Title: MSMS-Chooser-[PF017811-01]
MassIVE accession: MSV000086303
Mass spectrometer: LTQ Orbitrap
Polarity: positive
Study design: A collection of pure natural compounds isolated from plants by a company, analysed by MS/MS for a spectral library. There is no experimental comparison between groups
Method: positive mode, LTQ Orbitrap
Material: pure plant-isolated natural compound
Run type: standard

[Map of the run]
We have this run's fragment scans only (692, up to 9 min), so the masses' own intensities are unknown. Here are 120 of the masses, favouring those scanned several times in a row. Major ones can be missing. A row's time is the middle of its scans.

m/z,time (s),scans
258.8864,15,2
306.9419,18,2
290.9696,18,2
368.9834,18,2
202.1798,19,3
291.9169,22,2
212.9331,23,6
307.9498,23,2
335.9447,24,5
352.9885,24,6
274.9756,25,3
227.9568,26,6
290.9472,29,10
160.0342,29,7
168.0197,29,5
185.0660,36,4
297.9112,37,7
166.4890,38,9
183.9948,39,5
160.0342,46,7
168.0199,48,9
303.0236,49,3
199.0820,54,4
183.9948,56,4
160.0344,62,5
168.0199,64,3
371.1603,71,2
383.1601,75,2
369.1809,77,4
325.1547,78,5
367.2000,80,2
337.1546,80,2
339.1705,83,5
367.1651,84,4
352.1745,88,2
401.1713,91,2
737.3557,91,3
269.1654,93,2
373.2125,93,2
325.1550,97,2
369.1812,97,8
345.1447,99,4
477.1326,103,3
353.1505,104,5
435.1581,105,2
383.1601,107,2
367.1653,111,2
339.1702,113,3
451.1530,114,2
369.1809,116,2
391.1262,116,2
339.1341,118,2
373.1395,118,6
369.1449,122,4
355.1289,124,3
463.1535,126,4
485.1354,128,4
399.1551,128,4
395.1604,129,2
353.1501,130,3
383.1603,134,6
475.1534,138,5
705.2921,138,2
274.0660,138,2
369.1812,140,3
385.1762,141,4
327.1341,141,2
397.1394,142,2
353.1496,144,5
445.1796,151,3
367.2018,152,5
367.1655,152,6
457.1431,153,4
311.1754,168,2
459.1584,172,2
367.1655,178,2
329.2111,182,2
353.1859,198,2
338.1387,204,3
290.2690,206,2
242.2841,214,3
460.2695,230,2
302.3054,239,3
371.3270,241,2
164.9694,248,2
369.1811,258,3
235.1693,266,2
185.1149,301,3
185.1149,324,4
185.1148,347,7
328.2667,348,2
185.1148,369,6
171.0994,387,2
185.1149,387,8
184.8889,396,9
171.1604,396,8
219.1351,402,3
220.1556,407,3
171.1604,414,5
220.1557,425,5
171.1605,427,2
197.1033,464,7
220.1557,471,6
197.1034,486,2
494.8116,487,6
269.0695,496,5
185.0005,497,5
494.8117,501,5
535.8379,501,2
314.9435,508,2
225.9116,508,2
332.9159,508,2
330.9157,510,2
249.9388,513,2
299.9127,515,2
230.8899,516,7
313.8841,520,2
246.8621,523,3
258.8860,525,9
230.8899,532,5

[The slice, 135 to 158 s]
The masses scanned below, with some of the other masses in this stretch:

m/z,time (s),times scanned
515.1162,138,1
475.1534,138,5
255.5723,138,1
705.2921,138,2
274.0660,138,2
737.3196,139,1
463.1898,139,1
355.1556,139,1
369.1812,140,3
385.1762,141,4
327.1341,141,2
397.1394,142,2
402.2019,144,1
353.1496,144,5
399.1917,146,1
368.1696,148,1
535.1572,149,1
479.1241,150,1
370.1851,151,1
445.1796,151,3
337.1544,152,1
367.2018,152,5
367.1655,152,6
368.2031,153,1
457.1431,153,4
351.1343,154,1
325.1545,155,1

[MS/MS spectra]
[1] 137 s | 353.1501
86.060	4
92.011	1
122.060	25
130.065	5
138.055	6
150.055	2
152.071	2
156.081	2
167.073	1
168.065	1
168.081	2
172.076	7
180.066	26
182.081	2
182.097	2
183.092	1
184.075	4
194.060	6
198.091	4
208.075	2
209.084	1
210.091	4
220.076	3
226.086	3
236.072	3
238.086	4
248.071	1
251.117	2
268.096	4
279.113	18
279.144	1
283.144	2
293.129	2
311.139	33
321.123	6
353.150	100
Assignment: C20H21N2O4+; most likely C20H20N2O4 as [M+H]+. No structure assigned.
Peaks: 353.150 C20H21N2O4+ precursor; 321.123 C19H17N2O3+ (loss of CH4O); 311.139 C18H19N2O3+ (loss of C2H2O); 293.129 C18H17N2O2+ (loss of C2H4O2); 283.144 C17H19N2O2+ (loss of C3H2O2); 279.113 C17H15N2O2+ (loss of C3H6O2); 268.096 C16H14NO3+ (loss of C4H7NO); 251.117 C16H15N2O+; 238.086 C15H12NO2+; 226.086 C14H12NO2+; 220.076 C15H10NO+; 210.091 C14H12NO+; 208.075 C14H10NO+; 198.091 C13H12NO+; 194.060 C13H8NO+; 184.075 C12H10NO+; 182.097 C13H12N+; 182.081 C9H12NO3+; 180.066 C9H10NO3+; 172.076 C11H10NO+; 168.081 C12H10N+; 156.081 C11H10N+; 152.071 C8H10NO2+; 150.055 C8H8NO2+; 138.055 C7H8NO2+; 130.065 C9H8N+; 122.060 C7H8NO+; 86.060 C4H8NO+

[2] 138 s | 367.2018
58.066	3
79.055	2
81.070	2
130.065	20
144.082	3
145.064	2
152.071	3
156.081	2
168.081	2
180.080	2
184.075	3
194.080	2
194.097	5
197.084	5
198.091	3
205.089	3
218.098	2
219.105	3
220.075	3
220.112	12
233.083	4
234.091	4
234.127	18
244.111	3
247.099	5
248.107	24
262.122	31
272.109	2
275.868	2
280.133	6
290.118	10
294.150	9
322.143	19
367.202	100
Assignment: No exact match. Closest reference: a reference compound, CC=C1C[N+](C)([O-])C2Cc3c([nH]c4ccccc34)C(=O)CC1C2C(=O)OC ([M+H]+ 369.1809), shifted by -1.9793 (+CH2 -O). That gives C22H26N2O3 ([M+H]+). The link is tentative.
Peaks: 367.202 C22H27N2O3+ precursor; 322.143 C20H20NO3+ (loss of C2H7N); 294.150 C19H20NO2+ (loss of C3H7NO); 290.118 C19H16NO2+; 280.133 C18H18NO2+ (loss of C4H9NO); 262.122 C18H16NO+; 248.107 C17H14NO+; 247.099 C17H13NO+•; 234.127 C17H16N+; 234.091 C16H12NO+; 220.112 C16H14N+; 180.080 C13H10N+; 168.081 C12H10N+; 156.081 C11H10N+; 145.064 C10H9O+; 144.082 C10H10N+; 130.065 C9H8N+; 81.070 C6H9+

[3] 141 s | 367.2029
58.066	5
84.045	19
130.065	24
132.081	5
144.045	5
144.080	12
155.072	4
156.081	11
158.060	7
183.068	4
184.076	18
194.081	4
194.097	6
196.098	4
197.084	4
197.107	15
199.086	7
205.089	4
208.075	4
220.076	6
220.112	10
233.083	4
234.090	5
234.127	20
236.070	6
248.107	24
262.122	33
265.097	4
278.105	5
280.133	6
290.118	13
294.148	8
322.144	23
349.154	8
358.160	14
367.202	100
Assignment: Losses from the precursor: C2H7N to 322.144. Low-mass fragments fit 156.081 C11H10N+, 144.080 C10H10N+, 132.081 C9H10N+, 130.065 C9H8N+, 84.045 C4H6NO+, 58.066 C3H8N+. Often a marker: 130.065 (indole methylene), 84.045 (glutamate or glutamine fragment); isomers are possible. Formula candidates: C22H27N2O3+ 0.11. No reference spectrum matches.

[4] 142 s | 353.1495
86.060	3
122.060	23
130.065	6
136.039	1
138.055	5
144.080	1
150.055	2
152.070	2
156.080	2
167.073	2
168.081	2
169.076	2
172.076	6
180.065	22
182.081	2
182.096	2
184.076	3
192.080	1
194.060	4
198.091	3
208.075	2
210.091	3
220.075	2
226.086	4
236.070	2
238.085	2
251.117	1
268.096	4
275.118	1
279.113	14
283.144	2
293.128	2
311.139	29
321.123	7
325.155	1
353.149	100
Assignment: C20H21N2O4+; most likely C20H20N2O4 as [M+H]+. No structure assigned.
Peaks: 353.149 C20H21N2O4+ precursor; 325.155 C19H21N2O3+ (loss of CO); 321.123 C19H17N2O3+ (loss of CH4O); 311.139 C18H19N2O3+ (loss of C2H2O); 293.128 C18H17N2O2+ (loss of C2H4O2); 283.144 C17H19N2O2+ (loss of C3H2O2); 279.113 C17H15N2O2+ (loss of C3H6O2); 268.096 C16H14NO3+ (loss of C4H7NO); 251.117 C16H15N2O+; 238.085 C15H12NO2+; 236.070 C15H10NO2+; 226.086 C14H12NO2+; 220.075 C15H10NO+; 210.091 C14H12NO+; 208.075 C14H10NO+; 198.091 C13H12NO+; 194.060 C13H8NO+; 184.076 C12H10NO+; 182.096 C13H12N+; 182.081 C9H12NO3+; 180.065 C9H10NO3+; 172.076 C11H10NO+; 169.076 C11H9N2+; 168.081 C12H10N+; 156.080 C11H10N+; 152.070 C8H10NO2+; 150.055 C8H8NO2+; 138.055 C7H8NO2+; 130.065 C9H8N+; 122.060 C7H8NO+; 86.060 C4H8NO+

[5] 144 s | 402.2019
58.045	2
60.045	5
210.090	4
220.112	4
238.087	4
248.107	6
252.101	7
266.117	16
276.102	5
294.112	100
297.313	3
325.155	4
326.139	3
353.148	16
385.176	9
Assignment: Ion formula C21H28N3O5+; adduct and structure open. This ion alone may not settle the call.
Peaks: 385.176 C21H25N2O5+ (loss of NH3); 353.148 C20H21N2O4+; 325.155 C19H21N2O3+ (loss of C2H7NO2); 294.112 C18H16NO3+; 276.102 C18H14NO2+; 266.117 C17H16NO2+; 252.101 C16H14NO2+; 60.045 C2H6NO+

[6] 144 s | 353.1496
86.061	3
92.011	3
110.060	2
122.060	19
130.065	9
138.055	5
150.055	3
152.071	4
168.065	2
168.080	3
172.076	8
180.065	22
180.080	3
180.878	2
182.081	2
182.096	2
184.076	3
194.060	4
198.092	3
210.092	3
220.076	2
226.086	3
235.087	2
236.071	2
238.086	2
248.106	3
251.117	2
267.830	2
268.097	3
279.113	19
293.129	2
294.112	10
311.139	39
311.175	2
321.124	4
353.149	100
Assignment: C20H21N2O4+; most likely C20H20N2O4 as [M+H]+. No structure assigned.
Peaks: 353.149 C20H21N2O4+ precursor; 321.124 C19H17N2O3+ (loss of CH4O); 311.139 C18H19N2O3+ (loss of C2H2O); 294.112 C18H16NO3+ (loss of C2H5NO); 293.129 C18H17N2O2+ (loss of C2H4O2); 279.113 C17H15N2O2+ (loss of C3H6O2); 268.097 C16H14NO3+ (loss of C4H7NO); 251.117 C16H15N2O+; 248.106 C17H14NO+; 238.086 C15H12NO2+; 236.071 C15H10NO2+; 235.087 C15H11N2O+; 226.086 C14H12NO2+; 220.076 C15H10NO+; 210.092 C14H12NO+; 198.092 C13H12NO+; 194.060 C13H8NO+; 184.076 C12H10NO+; 182.096 C13H12N+; 182.081 C9H12NO3+; 180.080 C13H10N+; 180.065 C9H10NO3+; 172.076 C11H10NO+; 168.080 C12H10N+; 168.065 C8H10NO3+; 152.071 C8H10NO2+; 150.055 C8H8NO2+; 138.055 C7H8NO2+; 130.065 C9H8N+; 122.060 C7H8NO+; 110.060 C6H8NO+; 86.061 C4H8NO+

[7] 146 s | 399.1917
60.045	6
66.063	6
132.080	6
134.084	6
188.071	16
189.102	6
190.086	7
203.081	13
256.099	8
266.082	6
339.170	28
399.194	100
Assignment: Losses from the precursor: C2H4O2 to 339.170. Low-mass fragments fit 60.045 C2H6NO+. No confident formula. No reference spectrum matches.

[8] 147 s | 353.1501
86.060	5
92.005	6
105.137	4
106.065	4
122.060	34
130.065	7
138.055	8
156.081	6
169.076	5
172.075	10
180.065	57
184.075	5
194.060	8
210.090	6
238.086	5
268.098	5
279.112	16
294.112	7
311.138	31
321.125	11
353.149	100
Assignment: C20H21N2O4+; most likely C20H20N2O4 as [M+H]+. No structure assigned.
Peaks: 353.149 C20H21N2O4+ precursor; 321.125 C19H17N2O3+ (loss of CH4O); 311.138 C18H19N2O3+ (loss of C2H2O); 294.112 C18H16NO3+ (loss of C2H5NO); 279.112 C17H15N2O2+ (loss of C3H6O2); 238.086 C15H12NO2+; 210.090 C14H12NO+; 194.060 C13H8NO+; 184.075 C12H10NO+; 180.065 C9H10NO3+; 172.075 C11H10NO+; 169.076 C11H9N2+; 156.081 C11H10N+; 138.055 C7H8NO2+; 130.065 C9H8N+; 122.060 C7H8NO+; 106.065 C7H8N+; 86.060 C4H8NO+

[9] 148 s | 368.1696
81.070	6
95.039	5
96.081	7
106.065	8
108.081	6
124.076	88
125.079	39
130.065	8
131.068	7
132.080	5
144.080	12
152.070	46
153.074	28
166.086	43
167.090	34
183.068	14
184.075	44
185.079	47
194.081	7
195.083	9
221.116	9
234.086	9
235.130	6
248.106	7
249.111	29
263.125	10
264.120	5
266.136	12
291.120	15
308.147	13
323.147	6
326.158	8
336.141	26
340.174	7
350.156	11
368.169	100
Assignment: Losses from the precursor: C2H4O2 to 308.147. Low-mass fragments fit 152.070 C8H10NO2+, 144.080 C10H10N+, 132.080 C9H10N+, 130.065 C9H8N+, 124.076 C7H10NO+, 108.081 C7H10N+, 106.065 C7H8N+, 96.081 C6H10N+, 81.070 C6H9+. No confident formula. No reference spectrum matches.

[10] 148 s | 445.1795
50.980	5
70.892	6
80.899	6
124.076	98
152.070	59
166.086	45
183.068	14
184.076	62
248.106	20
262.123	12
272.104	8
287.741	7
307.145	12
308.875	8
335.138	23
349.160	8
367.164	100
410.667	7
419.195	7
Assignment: Formula candidates: C23H29N2O5S+ 0.56. The first would be C23H28N2O5S as [M+H]+. Under C23H29N2O5S+: fragments: 367.164 C21H23N2O4+, 335.138 C20H19N2O3+, 307.145 C19H19N2O2+, 262.123 C18H16NO+, 248.106 C17H14NO+, 184.076 C12H10NO+, 183.068 C6H15O4S+, 166.086 C9H12NO2+, 152.070 C8H10NO2+, 124.076 C7H10NO+. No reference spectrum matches.

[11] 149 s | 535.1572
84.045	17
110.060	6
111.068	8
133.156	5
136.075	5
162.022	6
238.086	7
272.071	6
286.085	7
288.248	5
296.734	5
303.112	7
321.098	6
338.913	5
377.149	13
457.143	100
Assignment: Low-mass fragments fit 110.060 C6H8NO+, 84.045 C4H6NO+. Often a marker: 84.045 (glutamate or glutamine fragment); isomers are possible. Formula candidates: C24H27N2O12+ 0.12. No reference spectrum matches.

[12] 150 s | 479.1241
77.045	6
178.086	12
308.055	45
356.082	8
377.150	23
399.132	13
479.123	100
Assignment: Tentative composition C23H24N2NaO6S+. This ion alone may not settle the call.
Peaks: 479.123 C23H24N2NaO6S+ precursor; 399.132 C22H20N2NaO4+ (loss of CH4O2S); 377.150 C22H21N2O4+; 356.082 C18H16N2O4S+•; 178.086 C10H12NO2+

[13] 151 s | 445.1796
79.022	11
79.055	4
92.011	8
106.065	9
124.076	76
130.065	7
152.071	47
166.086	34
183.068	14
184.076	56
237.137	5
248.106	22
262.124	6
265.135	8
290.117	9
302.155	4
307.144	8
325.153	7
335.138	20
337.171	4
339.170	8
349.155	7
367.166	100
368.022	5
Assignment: Formula candidates: C23H29N2O5S+ 0.50. The first would be C23H28N2O5S as [M+H]+. Under C23H29N2O5S+: fragments: 367.166 C21H23N2O4+, 349.155 C21H21N2O3+, 339.170 C20H23N2O3+, 335.138 C20H19N2O3+, 307.144 C19H19N2O2+, 302.155 C21H20NO+, 290.117 C19H16NO2+, 265.135 C14H21N2OS+, 248.106 C17H14NO+, 184.076 C12H10NO+, 183.068 C6H15O4S+, 166.086 C9H12NO2+, 152.071 C8H10NO2+, 130.065 C9H8N+, 124.076 C7H10NO+, 106.065 C7H8N+, 79.022 C2H7OS+. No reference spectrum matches.

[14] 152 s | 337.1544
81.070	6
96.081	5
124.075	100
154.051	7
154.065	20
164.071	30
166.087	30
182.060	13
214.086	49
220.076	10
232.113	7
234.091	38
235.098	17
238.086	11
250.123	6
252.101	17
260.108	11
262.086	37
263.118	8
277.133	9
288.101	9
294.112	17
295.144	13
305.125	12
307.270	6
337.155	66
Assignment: C20H21N2O3+; most likely C20H20N2O3 as [M+H]+. No structure assigned.
Peaks: 337.155 C20H21N2O3+ precursor; 295.144 C18H19N2O2+ (loss of C2H2O); 294.112 C18H16NO3+ (loss of C2H5N); 288.101 C19H14NO2+; 277.133 C18H17N2O+ (loss of C2H4O2); 263.118 C17H15N2O+ (loss of C3H6O2); 262.086 C17H12NO2+ (loss of C3H9NO); 260.108 C18H14NO+ (loss of C2H7NO2); 252.101 C16H14NO2+ (loss of C4H7NO); 250.123 C17H16NO+ (loss of C3H5NO2); 238.086 C15H12NO2+ (loss of C5H9NO); 235.098 C16H13NO+•; 234.091 C16H12NO+; 232.113 C17H14N+; 220.076 C15H10NO+; 214.086 C13H12NO2+; 182.060 C12H8NO+; 166.087 C9H12NO2+; 164.071 C9H10NO2+; 154.065 C11H8N+; 124.075 C7H10NO+; 96.081 C6H10N+; 81.070 C6H9+

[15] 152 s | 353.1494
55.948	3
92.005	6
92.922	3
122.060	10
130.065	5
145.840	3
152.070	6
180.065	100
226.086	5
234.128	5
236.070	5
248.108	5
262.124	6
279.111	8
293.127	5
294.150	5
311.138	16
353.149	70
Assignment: Tentative composition C20H21N2O4+.
Ranked candidates for C20H20N2O4 [M+H]+: COC(=O)C1C2CC(=O)c3[nH]c4ccccc4c3CC1N(C)C=C2C=O (38%); COC(=O)c1c(CC(=O)NCC#Cc2ccccc2)[nH]c(C(C)=O)c1C (9%); COc1cc(NC(=O)NCC#Cc2ccc(C(C)=O)cc2)cc(OC)c1 (5%); none of these (48%)
Peaks: 353.149 C20H21N2O4+ precursor; 311.138 C18H19N2O3+ (loss of C2H2O); 294.150 C19H20NO2+ (loss of CHNO2); 293.127 C18H17N2O2+ (loss of C2H4O2); 262.124 C18H16NO+ (loss of C2H5NO3); 248.108 C17H14NO+; 236.070 C15H10NO2+; 234.128 C17H16N+; 226.086 C14H12NO2+; 180.065 C9H10NO3+; 152.070 C8H10NO2+; 130.065 C9H8N+; 122.060 C7H8NO+

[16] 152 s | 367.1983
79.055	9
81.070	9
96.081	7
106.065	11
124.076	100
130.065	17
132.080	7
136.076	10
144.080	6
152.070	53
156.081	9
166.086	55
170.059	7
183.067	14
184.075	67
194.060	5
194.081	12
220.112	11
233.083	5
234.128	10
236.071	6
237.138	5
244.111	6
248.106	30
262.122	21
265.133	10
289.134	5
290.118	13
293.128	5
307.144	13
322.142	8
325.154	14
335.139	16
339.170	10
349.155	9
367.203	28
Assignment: Low-mass fragments fit 156.081 C11H10N+, 144.080 C10H10N+, 132.080 C9H10N+, 130.065 C9H8N+, 106.065 C7H8N+, 96.081 C6H10N+, 81.070 C6H9+, 79.055 C6H7+. Often a marker: 130.065 (indole methylene); isomers are possible. No confident formula. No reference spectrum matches.

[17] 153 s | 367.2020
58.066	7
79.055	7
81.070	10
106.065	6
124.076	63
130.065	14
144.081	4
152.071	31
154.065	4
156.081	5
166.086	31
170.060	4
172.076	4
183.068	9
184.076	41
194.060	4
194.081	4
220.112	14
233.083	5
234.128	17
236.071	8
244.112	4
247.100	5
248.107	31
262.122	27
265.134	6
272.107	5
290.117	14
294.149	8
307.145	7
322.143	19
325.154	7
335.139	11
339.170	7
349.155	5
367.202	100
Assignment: Losses from the precursor: C2H4 to 339.170, C3H6 to 325.154, C2H7N to 322.143. Formula candidates: C22H27N2O3+ 0.69. The first would be C22H26N2O3 as [M+H]+. Under C22H27N2O3+: fragment formulas: 339.170 C20H23N2O3+, 325.154 C19H21N2O3+, 322.143 C20H20NO3+, 307.145 C19H19N2O2+, 294.149 C19H20NO2+, 290.117 C19H16NO2+, 272.107 C19H14NO+, 265.134 C17H17N2O+, 262.122 C18H16NO+, 248.107 C17H14NO+, 236.071 C15H10NO2+, 234.128 C17H16N+, 220.112 C16H14N+, 194.081 C10H12NO3+, 194.060 C13H8NO+, 184.076 C12H10NO+, 172.076 C11H10NO+, 170.060 C11H8NO+, 166.086 C9H12NO2+, 156.081 C11H10N+, 154.065 C11H8N+, 152.071 C8H10NO2+, 144.081 C10H10N+, 130.065 C9H8N+, 124.076 C7H10NO+, 106.065 C7H8N+, 81.070 C6H9+, 79.055 C6H7+, 58.066 C3H8N+. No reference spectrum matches.

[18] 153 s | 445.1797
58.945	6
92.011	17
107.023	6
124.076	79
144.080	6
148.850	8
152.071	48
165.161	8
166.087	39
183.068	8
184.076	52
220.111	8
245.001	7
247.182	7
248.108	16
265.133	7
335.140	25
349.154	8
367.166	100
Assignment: Low-mass fragments fit 166.087 C9H12NO2+, 152.071 C8H10NO2+, 124.076 C7H10NO+. No confident formula. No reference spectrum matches.

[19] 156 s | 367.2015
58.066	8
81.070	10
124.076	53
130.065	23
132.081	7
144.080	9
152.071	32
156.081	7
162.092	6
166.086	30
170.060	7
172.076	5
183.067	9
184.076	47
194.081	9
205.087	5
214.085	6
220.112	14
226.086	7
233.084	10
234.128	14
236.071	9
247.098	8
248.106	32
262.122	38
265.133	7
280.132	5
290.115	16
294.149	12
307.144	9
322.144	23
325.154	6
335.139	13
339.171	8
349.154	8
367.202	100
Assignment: Losses from the precursor: C3H6 to 325.154, C2H7N to 322.144. Formula candidates: C22H27N2O3+ 0.79. The first would be C22H26N2O3 as [M+H]+. Under C22H27N2O3+: fragments: 339.171 C20H23N2O3+, 325.154 C19H21N2O3+, 322.144 C20H20NO3+, 307.144 C19H19N2O2+, 294.149 C19H20NO2+, 280.132 C18H18NO2+, 265.133 C17H17N2O+, 262.122 C18H16NO+, 248.106 C17H14NO+, 236.071 C15H10NO2+, 234.128 C17H16N+, 226.086 C14H12NO2+, 220.112 C16H14N+, 214.085 C13H12NO2+, 194.081 C10H12NO3+, 184.076 C12H10NO+, 172.076 C11H10NO+, 170.060 C11H8NO+, 166.086 C9H12NO2+, 162.092 C10H12NO+, 156.081 C11H10N+, 152.071 C8H10NO2+, 144.080 C10H10N+, 132.081 C9H10N+, 130.065 C9H8N+, 124.076 C7H10NO+, 81.070 C6H9+, 58.066 C3H8N+. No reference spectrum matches.

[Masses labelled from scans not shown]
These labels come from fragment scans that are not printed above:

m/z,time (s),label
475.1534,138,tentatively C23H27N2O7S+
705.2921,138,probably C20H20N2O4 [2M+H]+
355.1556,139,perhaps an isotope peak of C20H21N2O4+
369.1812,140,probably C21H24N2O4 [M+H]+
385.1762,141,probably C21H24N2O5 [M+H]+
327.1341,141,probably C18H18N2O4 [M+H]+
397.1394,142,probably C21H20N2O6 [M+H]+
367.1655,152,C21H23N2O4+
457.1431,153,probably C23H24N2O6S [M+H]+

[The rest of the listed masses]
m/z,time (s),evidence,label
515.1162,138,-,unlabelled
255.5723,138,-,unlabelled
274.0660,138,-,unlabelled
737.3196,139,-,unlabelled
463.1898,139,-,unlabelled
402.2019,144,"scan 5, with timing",probably [M+NH4]+ of the molecule that gives 385.1762 (C21H24N2O5)
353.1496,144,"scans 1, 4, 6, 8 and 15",probably C20H20N2O4 [M+H]+
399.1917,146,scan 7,unlabelled
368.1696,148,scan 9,unlabelled
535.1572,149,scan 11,unlabelled
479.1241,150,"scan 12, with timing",probably [M+Na]+ of the molecule that gives 457.1431 (C23H24N2O6S)
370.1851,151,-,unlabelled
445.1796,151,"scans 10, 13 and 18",unlabelled
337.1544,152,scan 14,probably C20H20N2O3 [M+H]+
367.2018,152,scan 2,probably C22H26N2O3 [M+H]+
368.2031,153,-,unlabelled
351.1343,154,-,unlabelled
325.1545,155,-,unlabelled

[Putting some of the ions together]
- At 141 s, 2 masses probably come from one molecule, C21H24N2O5: 385.1762 [M+H]+ and 402.2019 [M+NH4]+.
- At 153 s, 2 masses probably come from one molecule, C23H24N2O6S: 457.1431 [M+H]+ and 479.1241 [M+Na]+.